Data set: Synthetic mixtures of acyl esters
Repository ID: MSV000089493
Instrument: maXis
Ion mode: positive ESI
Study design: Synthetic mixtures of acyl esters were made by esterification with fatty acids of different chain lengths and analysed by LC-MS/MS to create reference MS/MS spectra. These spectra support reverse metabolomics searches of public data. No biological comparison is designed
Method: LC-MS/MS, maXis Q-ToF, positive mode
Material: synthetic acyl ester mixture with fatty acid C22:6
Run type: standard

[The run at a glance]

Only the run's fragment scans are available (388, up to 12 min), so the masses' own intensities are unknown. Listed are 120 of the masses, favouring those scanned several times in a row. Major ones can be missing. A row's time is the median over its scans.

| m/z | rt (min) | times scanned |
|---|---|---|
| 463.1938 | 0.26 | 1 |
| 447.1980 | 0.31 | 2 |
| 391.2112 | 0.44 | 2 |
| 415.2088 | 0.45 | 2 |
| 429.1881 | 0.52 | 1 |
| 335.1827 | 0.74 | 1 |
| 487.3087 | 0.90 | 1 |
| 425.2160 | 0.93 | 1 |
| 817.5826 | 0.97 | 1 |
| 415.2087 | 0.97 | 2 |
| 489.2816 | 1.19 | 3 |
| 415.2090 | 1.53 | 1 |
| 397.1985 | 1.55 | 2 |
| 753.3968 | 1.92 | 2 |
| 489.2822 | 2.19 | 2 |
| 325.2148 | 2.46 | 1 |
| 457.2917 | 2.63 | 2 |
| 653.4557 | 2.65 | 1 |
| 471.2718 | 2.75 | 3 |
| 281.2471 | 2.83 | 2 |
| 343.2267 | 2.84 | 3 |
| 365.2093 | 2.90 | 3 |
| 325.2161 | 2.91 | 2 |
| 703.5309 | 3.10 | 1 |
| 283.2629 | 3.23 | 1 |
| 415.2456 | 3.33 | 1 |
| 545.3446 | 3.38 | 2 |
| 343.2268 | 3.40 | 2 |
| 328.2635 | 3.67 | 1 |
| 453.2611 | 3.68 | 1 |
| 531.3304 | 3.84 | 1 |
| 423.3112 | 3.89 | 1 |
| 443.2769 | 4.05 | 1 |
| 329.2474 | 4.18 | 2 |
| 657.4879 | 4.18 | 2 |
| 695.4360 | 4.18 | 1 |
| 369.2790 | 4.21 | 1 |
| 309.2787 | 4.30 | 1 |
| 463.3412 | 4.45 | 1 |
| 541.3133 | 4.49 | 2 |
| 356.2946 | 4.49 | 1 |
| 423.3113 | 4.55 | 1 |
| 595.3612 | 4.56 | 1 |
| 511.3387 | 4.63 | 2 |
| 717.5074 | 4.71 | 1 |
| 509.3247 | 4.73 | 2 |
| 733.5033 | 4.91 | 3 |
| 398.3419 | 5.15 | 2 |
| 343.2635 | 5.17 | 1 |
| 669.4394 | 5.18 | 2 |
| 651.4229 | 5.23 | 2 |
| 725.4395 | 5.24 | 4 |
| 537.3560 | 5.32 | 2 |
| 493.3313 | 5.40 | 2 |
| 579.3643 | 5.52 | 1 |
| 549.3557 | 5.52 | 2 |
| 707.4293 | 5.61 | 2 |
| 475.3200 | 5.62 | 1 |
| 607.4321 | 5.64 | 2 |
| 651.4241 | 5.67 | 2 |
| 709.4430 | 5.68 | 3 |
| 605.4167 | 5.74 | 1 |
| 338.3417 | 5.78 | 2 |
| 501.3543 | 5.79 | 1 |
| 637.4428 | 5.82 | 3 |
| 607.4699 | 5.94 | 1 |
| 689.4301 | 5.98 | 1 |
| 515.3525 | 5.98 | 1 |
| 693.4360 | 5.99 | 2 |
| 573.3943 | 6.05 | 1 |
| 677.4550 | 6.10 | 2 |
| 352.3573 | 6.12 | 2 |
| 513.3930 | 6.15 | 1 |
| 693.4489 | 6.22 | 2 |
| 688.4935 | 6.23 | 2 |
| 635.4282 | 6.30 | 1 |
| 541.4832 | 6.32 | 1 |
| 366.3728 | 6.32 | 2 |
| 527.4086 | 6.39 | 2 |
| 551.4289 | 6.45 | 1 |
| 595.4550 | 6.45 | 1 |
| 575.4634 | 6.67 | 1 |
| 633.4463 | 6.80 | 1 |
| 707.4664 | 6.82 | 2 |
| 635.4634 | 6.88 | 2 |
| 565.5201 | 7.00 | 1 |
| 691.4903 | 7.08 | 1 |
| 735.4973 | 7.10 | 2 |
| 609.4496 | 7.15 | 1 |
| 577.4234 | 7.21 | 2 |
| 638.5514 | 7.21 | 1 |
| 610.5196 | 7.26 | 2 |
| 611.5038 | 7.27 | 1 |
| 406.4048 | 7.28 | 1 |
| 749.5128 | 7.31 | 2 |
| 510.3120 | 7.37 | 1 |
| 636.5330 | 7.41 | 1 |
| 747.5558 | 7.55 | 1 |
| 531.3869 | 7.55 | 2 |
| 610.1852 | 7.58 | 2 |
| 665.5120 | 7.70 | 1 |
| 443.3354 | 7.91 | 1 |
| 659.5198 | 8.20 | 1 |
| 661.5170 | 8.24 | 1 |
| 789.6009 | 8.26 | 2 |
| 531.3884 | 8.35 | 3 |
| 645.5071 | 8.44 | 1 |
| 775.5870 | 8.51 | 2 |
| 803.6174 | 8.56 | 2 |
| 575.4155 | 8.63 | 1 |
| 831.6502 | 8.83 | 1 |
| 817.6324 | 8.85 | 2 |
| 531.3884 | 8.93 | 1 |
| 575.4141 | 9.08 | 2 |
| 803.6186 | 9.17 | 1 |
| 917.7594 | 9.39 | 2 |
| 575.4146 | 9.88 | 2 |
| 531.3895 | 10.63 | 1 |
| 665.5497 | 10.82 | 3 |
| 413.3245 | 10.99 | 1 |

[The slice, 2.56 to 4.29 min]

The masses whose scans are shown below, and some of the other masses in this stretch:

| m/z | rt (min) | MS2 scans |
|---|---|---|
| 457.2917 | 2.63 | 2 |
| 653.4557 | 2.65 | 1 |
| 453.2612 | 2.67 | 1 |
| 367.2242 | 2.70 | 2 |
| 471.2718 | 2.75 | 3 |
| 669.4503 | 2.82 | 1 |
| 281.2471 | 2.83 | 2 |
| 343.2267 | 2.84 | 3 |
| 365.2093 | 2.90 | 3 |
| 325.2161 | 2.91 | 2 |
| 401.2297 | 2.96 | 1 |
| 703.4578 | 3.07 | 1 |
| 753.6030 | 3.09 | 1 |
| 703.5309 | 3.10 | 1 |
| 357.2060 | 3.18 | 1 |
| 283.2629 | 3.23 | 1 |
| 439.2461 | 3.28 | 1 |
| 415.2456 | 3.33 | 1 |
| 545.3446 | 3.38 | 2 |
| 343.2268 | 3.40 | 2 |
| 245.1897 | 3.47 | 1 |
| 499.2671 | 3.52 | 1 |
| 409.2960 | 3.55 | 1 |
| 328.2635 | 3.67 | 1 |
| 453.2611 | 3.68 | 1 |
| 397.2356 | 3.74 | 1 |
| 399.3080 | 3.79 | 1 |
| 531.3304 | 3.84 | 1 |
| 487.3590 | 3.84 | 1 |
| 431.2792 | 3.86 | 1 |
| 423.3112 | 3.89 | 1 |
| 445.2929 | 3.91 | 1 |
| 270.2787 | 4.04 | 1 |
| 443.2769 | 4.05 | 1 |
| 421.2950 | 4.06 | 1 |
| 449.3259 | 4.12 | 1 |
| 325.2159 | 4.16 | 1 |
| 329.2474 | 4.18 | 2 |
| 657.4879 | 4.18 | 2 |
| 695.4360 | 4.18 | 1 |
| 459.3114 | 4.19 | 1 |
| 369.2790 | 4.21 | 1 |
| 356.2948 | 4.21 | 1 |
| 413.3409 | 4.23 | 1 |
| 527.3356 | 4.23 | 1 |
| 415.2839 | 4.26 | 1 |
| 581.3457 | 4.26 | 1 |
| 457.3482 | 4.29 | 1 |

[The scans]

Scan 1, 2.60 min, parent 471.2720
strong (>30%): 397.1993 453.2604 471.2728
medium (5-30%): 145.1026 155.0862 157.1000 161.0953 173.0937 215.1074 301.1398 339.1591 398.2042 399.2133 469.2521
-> Losses from the precursor: H2O to 453.2604.

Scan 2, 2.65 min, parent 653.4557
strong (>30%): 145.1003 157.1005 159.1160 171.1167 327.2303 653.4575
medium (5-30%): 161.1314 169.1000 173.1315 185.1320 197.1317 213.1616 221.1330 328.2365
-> The ion at 327.2303 would be the monomer if this is a proton-bound dimer. Fragments with one fitting formula: 173.1315 C13H17+, 171.1167 C13H15+, 169.1000 C13H13+, 161.1314 C12H17+, 159.1160 C12H15+.

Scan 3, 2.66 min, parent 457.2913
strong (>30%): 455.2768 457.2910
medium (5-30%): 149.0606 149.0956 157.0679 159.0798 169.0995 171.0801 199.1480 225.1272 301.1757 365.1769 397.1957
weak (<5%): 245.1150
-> Fragments with one fitting formula: 149.0956 C10H13O+. Candidate ion formulas, none certain: C21H46O8P+ 0.11.

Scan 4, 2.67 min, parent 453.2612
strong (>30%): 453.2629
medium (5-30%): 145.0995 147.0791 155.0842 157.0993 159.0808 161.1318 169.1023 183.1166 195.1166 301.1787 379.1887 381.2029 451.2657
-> Fragments with one fitting formula: 161.1318 C12H17+, 155.0842 C12H11+.

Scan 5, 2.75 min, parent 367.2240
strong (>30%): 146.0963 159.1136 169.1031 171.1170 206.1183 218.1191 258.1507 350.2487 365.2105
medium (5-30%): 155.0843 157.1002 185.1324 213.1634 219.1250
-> Tentative composition C22H32NaO3+.

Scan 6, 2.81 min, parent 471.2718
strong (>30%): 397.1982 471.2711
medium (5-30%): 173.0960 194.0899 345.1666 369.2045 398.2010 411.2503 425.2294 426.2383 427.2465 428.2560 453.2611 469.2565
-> Losses from the precursor: C2H6O to 425.2294.

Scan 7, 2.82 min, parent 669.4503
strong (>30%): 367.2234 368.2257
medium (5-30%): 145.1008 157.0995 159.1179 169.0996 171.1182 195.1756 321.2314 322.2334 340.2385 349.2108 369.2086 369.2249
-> Fragments with one fitting formula: 169.0996 C13H13+.

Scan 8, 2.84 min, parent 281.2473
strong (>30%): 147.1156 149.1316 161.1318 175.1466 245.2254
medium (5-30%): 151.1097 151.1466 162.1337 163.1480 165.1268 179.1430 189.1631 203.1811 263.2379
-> Losses from the precursor: 2 H2O to 245.2254. Candidate ion formulas, none certain: C18H33O2+ 0.84. Under C18H33O2+: fragments: 245.2254 C18H29+, 179.1430 C12H19O+, 165.1268 C11H17O+, 163.1480 C12H19+, 151.1466 C11H19+, 149.1316 C11H17+, 147.1156 C11H15+.

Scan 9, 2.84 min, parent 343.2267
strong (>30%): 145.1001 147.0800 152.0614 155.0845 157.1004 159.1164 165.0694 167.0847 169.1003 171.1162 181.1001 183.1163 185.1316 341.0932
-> The ion is C22H31O3+. Estimated probability 1.00.
Fragment ions:
- 147.0800 C10H11O+
- 152.0614 C12H8+•
- 155.0845 C12H11+
- 159.1164 C12H15+
- 165.0694 C13H9+
- 167.0847 C13H11+
- 169.1003 C13H13+
- 171.1162 C13H15+
- 181.1001 C14H13+
- 183.1163 C14H15+
- 185.1316 C14H17+

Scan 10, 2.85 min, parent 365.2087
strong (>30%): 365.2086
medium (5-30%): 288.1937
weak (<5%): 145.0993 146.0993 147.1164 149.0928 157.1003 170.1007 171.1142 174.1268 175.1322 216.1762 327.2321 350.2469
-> Tentative composition C22H30NaO3+.

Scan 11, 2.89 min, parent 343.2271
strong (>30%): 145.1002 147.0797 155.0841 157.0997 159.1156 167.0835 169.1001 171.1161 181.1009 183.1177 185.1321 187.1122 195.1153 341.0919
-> The ion is C22H31O3+. Estimated probability 1.00.
Fragment ions:
- 147.0797 C10H11O+
- 155.0841 C12H11+
- 159.1156 C12H15+
- 169.1001 C13H13+
- 171.1161 C13H15+
- 181.1009 C14H13+
- 185.1321 C14H17+
- 195.1153 C15H15+

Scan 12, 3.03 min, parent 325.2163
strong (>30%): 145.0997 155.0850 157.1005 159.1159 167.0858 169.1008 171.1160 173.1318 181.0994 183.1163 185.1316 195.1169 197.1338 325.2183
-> The ion is C22H29O2+. Estimated probability 0.99.
Fragment ions:
- 155.0850 C12H11+
- 159.1159 C12H15+
- 169.1008 C13H13+
- 171.1160 C13H15+
- 173.1318 C13H17+
- 181.0994 C14H13+
- 183.1163 C14H15+
- 185.1316 C14H17+
- 195.1169 C15H15+
- 325.2183 C22H29O2+ (precursor)

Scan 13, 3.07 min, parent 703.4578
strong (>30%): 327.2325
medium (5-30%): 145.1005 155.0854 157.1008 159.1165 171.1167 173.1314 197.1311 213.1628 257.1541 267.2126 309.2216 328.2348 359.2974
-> Fragments with one fitting formula: 173.1314 C13H17+, 171.1167 C13H15+, 159.1165 C12H15+, 155.0854 C12H11+.

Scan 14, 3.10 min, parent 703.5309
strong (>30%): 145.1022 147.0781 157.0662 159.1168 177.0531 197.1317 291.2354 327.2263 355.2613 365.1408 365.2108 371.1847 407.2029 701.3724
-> Fragments with one fitting formula: 159.1168 C12H15+.

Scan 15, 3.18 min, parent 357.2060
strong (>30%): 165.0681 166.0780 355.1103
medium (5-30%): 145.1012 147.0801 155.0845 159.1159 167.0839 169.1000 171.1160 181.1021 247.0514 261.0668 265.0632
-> Tentative composition C22H29O4+. Much of the strong signal is not assigned to this ion.

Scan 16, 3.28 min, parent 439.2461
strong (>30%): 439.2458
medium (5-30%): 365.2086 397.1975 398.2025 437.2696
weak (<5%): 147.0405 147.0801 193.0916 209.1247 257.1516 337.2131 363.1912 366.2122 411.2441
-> Tentative composition C25H36NaO5+. Estimated probability 0.77.
Fragment ions:
- 147.0405 C7H8NaO2+
- 147.0801 C10H11O+
- 257.1516 C17H21O2+
- 363.1912 C22H28NaO3+ (loss of C3H8O2)
- 397.1975 C22H30NaO5+ (loss of C3H6)
- 439.2458 C25H36NaO5+ (precursor)

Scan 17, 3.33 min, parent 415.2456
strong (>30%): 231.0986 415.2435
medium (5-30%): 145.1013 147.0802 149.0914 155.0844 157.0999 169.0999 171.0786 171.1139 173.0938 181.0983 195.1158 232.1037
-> Tentative composition C23H36NaO5+. Estimated probability 0.81.
Fragment ions:
- 147.0802 C10H11O+
- 155.0844 C12H11+
- 169.0999 C13H13+
- 173.0938 C10H14NaO+
- 195.1158 C15H15+
- 231.0986 C12H16NaO3+
- 415.2435 C23H36NaO5+ (precursor)

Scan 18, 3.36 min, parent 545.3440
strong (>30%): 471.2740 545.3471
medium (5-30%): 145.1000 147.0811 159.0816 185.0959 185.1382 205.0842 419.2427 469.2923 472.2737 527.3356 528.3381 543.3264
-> Unknown.

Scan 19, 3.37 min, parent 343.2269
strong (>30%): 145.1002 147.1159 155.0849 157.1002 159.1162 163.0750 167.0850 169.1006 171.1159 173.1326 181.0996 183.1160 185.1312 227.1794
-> The ion is C22H31O3+. Estimated probability 1.00.
Fragment ions:
- 147.1159 C11H15+
- 155.0849 C12H11+
- 159.1162 C12H15+
- 163.0750 C10H11O2+
- 167.0850 C13H11+
- 169.1006 C13H13+
- 171.1159 C13H15+
- 173.1326 C13H17+
- 181.0996 C14H13+
- 183.1160 C14H15+
- 185.1312 C14H17+
- 227.1794 C17H23+

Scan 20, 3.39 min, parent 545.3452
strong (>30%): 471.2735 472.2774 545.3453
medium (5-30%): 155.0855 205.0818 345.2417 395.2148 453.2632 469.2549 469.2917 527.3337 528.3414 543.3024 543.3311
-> Losses from the precursor: H2O to 527.3337. Fragments with one fitting formula: 155.0855 C12H11+.

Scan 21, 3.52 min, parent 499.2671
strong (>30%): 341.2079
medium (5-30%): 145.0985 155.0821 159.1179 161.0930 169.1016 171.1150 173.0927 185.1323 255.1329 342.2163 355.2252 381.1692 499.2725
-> Tentative composition C27H40NaO7+. Estimated probability 0.59.
Fragment ions:
- 161.0930 C9H14NaO+
- 173.0927 C10H14NaO+
- 185.1323 C14H17+
- 341.2079 C20H30NaO3+
- 355.2252 C23H31O3+
Candidates for C27H40O7 [M+Na]+, with the chance of each:
- 0.20 CC=C(C)C(=O)OC1CC(C)=CC(OC(=O)C(C)=CC)C2(C)C(OC(C)=O)CC(O)(C(C)C)C12
- 0.08 C=CC1OC2CC3OCC3(OC(C)=O)C3C(C)C4(C(C)(C)O)CC(O)C(C)=C4C(C)C(O1)C23C
- 0.72 none of these

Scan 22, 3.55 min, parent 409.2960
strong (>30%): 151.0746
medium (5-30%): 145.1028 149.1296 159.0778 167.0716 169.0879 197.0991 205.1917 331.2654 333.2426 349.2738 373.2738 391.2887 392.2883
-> Tentative composition C24H41O5+. Estimated probability 0.84.
Fragment ions:
- 151.0746 C9H11O2+
- 333.2426 C21H33O3+ (loss of C3H8O2)
- 349.2738 C22H37O3+ (loss of C2H4O2)
- 373.2738 C24H37O3+ (loss of 2 H2O)

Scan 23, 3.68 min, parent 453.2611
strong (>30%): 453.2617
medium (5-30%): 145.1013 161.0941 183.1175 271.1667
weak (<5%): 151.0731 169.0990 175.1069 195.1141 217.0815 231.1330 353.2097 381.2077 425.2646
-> Tentative composition C26H38NaO5+. Estimated probability 0.59.
Fragment ions:
- 151.0731 C7H12NaO2+
- 271.1667 C16H24NaO2+
- 353.2097 C23H29O3+
- 425.2646 C25H38NaO4+ (loss of CO)
- 453.2617 C26H38NaO5+ (precursor)

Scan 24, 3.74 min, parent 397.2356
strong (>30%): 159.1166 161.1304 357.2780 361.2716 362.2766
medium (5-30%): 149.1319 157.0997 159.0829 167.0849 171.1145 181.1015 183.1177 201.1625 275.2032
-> Tentative composition C23H34NaO4+.

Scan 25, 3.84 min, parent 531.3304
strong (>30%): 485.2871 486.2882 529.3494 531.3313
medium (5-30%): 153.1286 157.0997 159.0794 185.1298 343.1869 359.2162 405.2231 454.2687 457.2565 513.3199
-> Losses from the precursor: C2H6O to 485.2871.

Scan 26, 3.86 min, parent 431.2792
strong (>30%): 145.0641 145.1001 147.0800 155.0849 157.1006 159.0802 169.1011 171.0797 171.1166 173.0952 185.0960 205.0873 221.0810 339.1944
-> Tentative composition C26H39O5+. Estimated probability 0.83.
Fragment ions:
- 145.0641 C10H9O+
- 147.0800 C10H11O+
- 155.0849 C12H11+
- 159.0802 C11H11O+
- 169.1011 C13H13+
- 171.0797 C12H11O+
- 171.1166 C13H15+
- 173.0952 C12H13O+
- 185.0960 C13H13O+

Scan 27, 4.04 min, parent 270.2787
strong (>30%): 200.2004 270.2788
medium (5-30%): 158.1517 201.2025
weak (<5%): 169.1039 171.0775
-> Candidate ion formulas, none certain: C17H36NO+ 0.48.

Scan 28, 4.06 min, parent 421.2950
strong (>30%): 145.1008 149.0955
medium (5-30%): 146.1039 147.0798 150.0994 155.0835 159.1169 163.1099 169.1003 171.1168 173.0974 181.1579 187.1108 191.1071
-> Tentative composition C25H41O5+. Estimated probability 0.79.
Fragment ions:
- 147.0798 C10H11O+
- 149.0955 C10H13O+
- 159.1169 C12H15+
- 169.1003 C13H13+
- 171.1168 C13H15+
- 181.1579 C12H21O+
- 187.1108 C13H15O+

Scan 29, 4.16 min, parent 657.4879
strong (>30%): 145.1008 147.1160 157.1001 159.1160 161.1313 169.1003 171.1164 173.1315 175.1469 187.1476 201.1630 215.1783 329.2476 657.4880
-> Tentative composition C44H65O4+. Estimated probability 0.86.
Fragment ions:
- 147.1160 C11H15+
- 159.1160 C12H15+
- 161.1313 C12H17+
- 169.1003 C13H13+
- 171.1164 C13H15+
- 173.1315 C13H17+
- 175.1469 C13H19+
- 187.1476 C14H19+
- 201.1630 C15H21+
- 215.1783 C16H23+
- 329.2476 C22H33O2+
- 657.4880 C44H65O4+ (precursor)

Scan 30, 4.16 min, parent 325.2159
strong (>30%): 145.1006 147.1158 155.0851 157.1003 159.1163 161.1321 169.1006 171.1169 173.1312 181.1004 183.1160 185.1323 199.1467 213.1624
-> The ion is C22H29O2+. Estimated probability 0.99.
Fragment ions:
- 147.1158 C11H15+
- 155.0851 C12H11+
- 159.1163 C12H15+
- 161.1321 C12H17+
- 169.1006 C13H13+
- 171.1169 C13H15+
- 173.1312 C13H17+
- 181.1004 C14H13+
- 183.1160 C14H15+
- 185.1323 C14H17+
- 199.1467 C15H19+
- 213.1624 C16H21+

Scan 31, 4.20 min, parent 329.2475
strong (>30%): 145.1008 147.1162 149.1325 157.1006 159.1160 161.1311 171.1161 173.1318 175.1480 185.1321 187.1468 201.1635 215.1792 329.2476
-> The ion is C22H33O2+. Estimated probability 1.00.
Fragment ions:
- 147.1162 C11H15+
- 149.1325 C11H17+
- 159.1160 C12H15+
- 161.1311 C12H17+
- 171.1161 C13H15+
- 173.1318 C13H17+
- 175.1480 C13H19+
- 185.1321 C14H17+
- 187.1468 C14H19+
- 201.1635 C15H21+
- 215.1792 C16H23+
- 329.2476 C22H33O2+ (precursor)

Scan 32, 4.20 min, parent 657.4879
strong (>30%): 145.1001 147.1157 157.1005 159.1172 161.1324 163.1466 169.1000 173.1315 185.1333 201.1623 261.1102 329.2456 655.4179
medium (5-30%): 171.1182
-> Tentative composition C44H65O4+. This scan alone may not settle the call. Estimated probability 0.84.
Fragment ions:
- 147.1157 C11H15+
- 161.1324 C12H17+
- 163.1466 C12H19+
- 169.1000 C13H13+
- 173.1315 C13H17+
- 201.1623 C15H21+
- 261.1102 C15H17O4+
- 329.2456 C22H33O2+

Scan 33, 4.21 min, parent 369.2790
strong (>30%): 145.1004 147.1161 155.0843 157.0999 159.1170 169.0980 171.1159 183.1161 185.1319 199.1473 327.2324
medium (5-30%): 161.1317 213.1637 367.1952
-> Tentative composition C25H37O2+. Estimated probability 0.81.
Fragment ions:
- 147.1161 C11H15+
- 155.0843 C12H11+
- 159.1170 C12H15+
- 161.1317 C12H17+
- 171.1159 C13H15+
- 183.1161 C14H15+
- 185.1319 C14H17+
- 199.1473 C15H19+
- 213.1637 C16H21+

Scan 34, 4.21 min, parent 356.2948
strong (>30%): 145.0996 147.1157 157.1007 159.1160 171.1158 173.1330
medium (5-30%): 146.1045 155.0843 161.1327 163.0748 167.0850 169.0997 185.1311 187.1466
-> Tentative composition C24H38NO+. Estimated probability 0.77.
Fragment ions:
- 147.1157 C11H15+
- 155.0843 C12H11+
- 159.1160 C12H15+
- 161.1327 C12H17+
- 167.0850 C13H11+
- 169.0997 C13H13+
- 171.1158 C13H15+
- 185.1311 C14H17+
- 187.1466 C14H19+

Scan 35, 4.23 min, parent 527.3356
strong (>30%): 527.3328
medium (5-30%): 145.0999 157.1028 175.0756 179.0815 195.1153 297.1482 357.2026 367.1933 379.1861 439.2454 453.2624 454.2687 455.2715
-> Unknown.

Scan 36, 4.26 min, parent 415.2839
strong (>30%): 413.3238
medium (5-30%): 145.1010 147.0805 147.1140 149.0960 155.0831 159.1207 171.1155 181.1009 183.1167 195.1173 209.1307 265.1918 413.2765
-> Tentative composition C26H39O4+. Much of the strong signal is not assigned to this ion.

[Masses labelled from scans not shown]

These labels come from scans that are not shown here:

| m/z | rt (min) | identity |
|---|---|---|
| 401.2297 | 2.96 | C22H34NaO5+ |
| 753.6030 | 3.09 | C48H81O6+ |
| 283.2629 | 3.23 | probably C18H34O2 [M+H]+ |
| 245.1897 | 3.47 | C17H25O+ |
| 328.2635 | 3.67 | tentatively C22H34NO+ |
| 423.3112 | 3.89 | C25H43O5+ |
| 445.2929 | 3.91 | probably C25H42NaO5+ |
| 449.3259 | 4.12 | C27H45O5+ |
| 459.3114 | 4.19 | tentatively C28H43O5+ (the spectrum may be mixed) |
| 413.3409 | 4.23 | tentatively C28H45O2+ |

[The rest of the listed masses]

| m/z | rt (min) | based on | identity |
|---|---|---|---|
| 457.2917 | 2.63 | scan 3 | unknown |
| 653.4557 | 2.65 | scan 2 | unknown |
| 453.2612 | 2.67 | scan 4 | unknown |
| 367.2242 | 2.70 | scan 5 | tentatively C22H32NaO3+ |
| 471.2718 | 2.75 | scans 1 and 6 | unknown |
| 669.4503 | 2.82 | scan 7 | unknown |
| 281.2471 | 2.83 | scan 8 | unknown |
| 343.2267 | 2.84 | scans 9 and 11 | C22H31O3+ |
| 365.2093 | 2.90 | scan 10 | tentatively C22H30NaO3+ |
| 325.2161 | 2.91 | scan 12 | C22H29O2+ |
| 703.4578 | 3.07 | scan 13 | unknown |
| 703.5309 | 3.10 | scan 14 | unknown |
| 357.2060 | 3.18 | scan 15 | tentatively C22H29O4+ (the spectrum may be mixed) |
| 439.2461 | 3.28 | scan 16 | tentatively C25H36NaO5+ |
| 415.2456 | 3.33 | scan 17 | tentatively C23H36NaO5+ |
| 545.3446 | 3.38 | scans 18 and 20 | unknown |
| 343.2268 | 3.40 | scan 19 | C22H31O3+ |
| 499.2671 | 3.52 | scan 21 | tentatively C27H40NaO7+ |
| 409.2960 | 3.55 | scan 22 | tentatively C24H41O5+ |
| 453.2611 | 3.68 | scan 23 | tentatively C26H38NaO5+ |
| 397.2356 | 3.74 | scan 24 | tentatively C23H34NaO4+ |
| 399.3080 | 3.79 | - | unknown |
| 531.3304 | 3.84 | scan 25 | unknown |
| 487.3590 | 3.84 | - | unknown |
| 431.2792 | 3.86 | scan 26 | tentatively C26H39O5+ |
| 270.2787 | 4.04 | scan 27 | unknown |
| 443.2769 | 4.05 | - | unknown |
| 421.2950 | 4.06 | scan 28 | tentatively C25H41O5+ |
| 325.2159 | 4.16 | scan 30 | C22H29O2+ |
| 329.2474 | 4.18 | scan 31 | C22H33O2+ |
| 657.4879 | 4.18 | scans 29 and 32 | tentatively C44H65O4+ |
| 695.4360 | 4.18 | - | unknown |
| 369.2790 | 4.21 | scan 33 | tentatively C25H37O2+ |
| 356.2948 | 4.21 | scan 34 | tentatively C24H38NO+ |
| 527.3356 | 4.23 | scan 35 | unknown |
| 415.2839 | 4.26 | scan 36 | tentatively C26H39O4+ (the spectrum may be mixed) |
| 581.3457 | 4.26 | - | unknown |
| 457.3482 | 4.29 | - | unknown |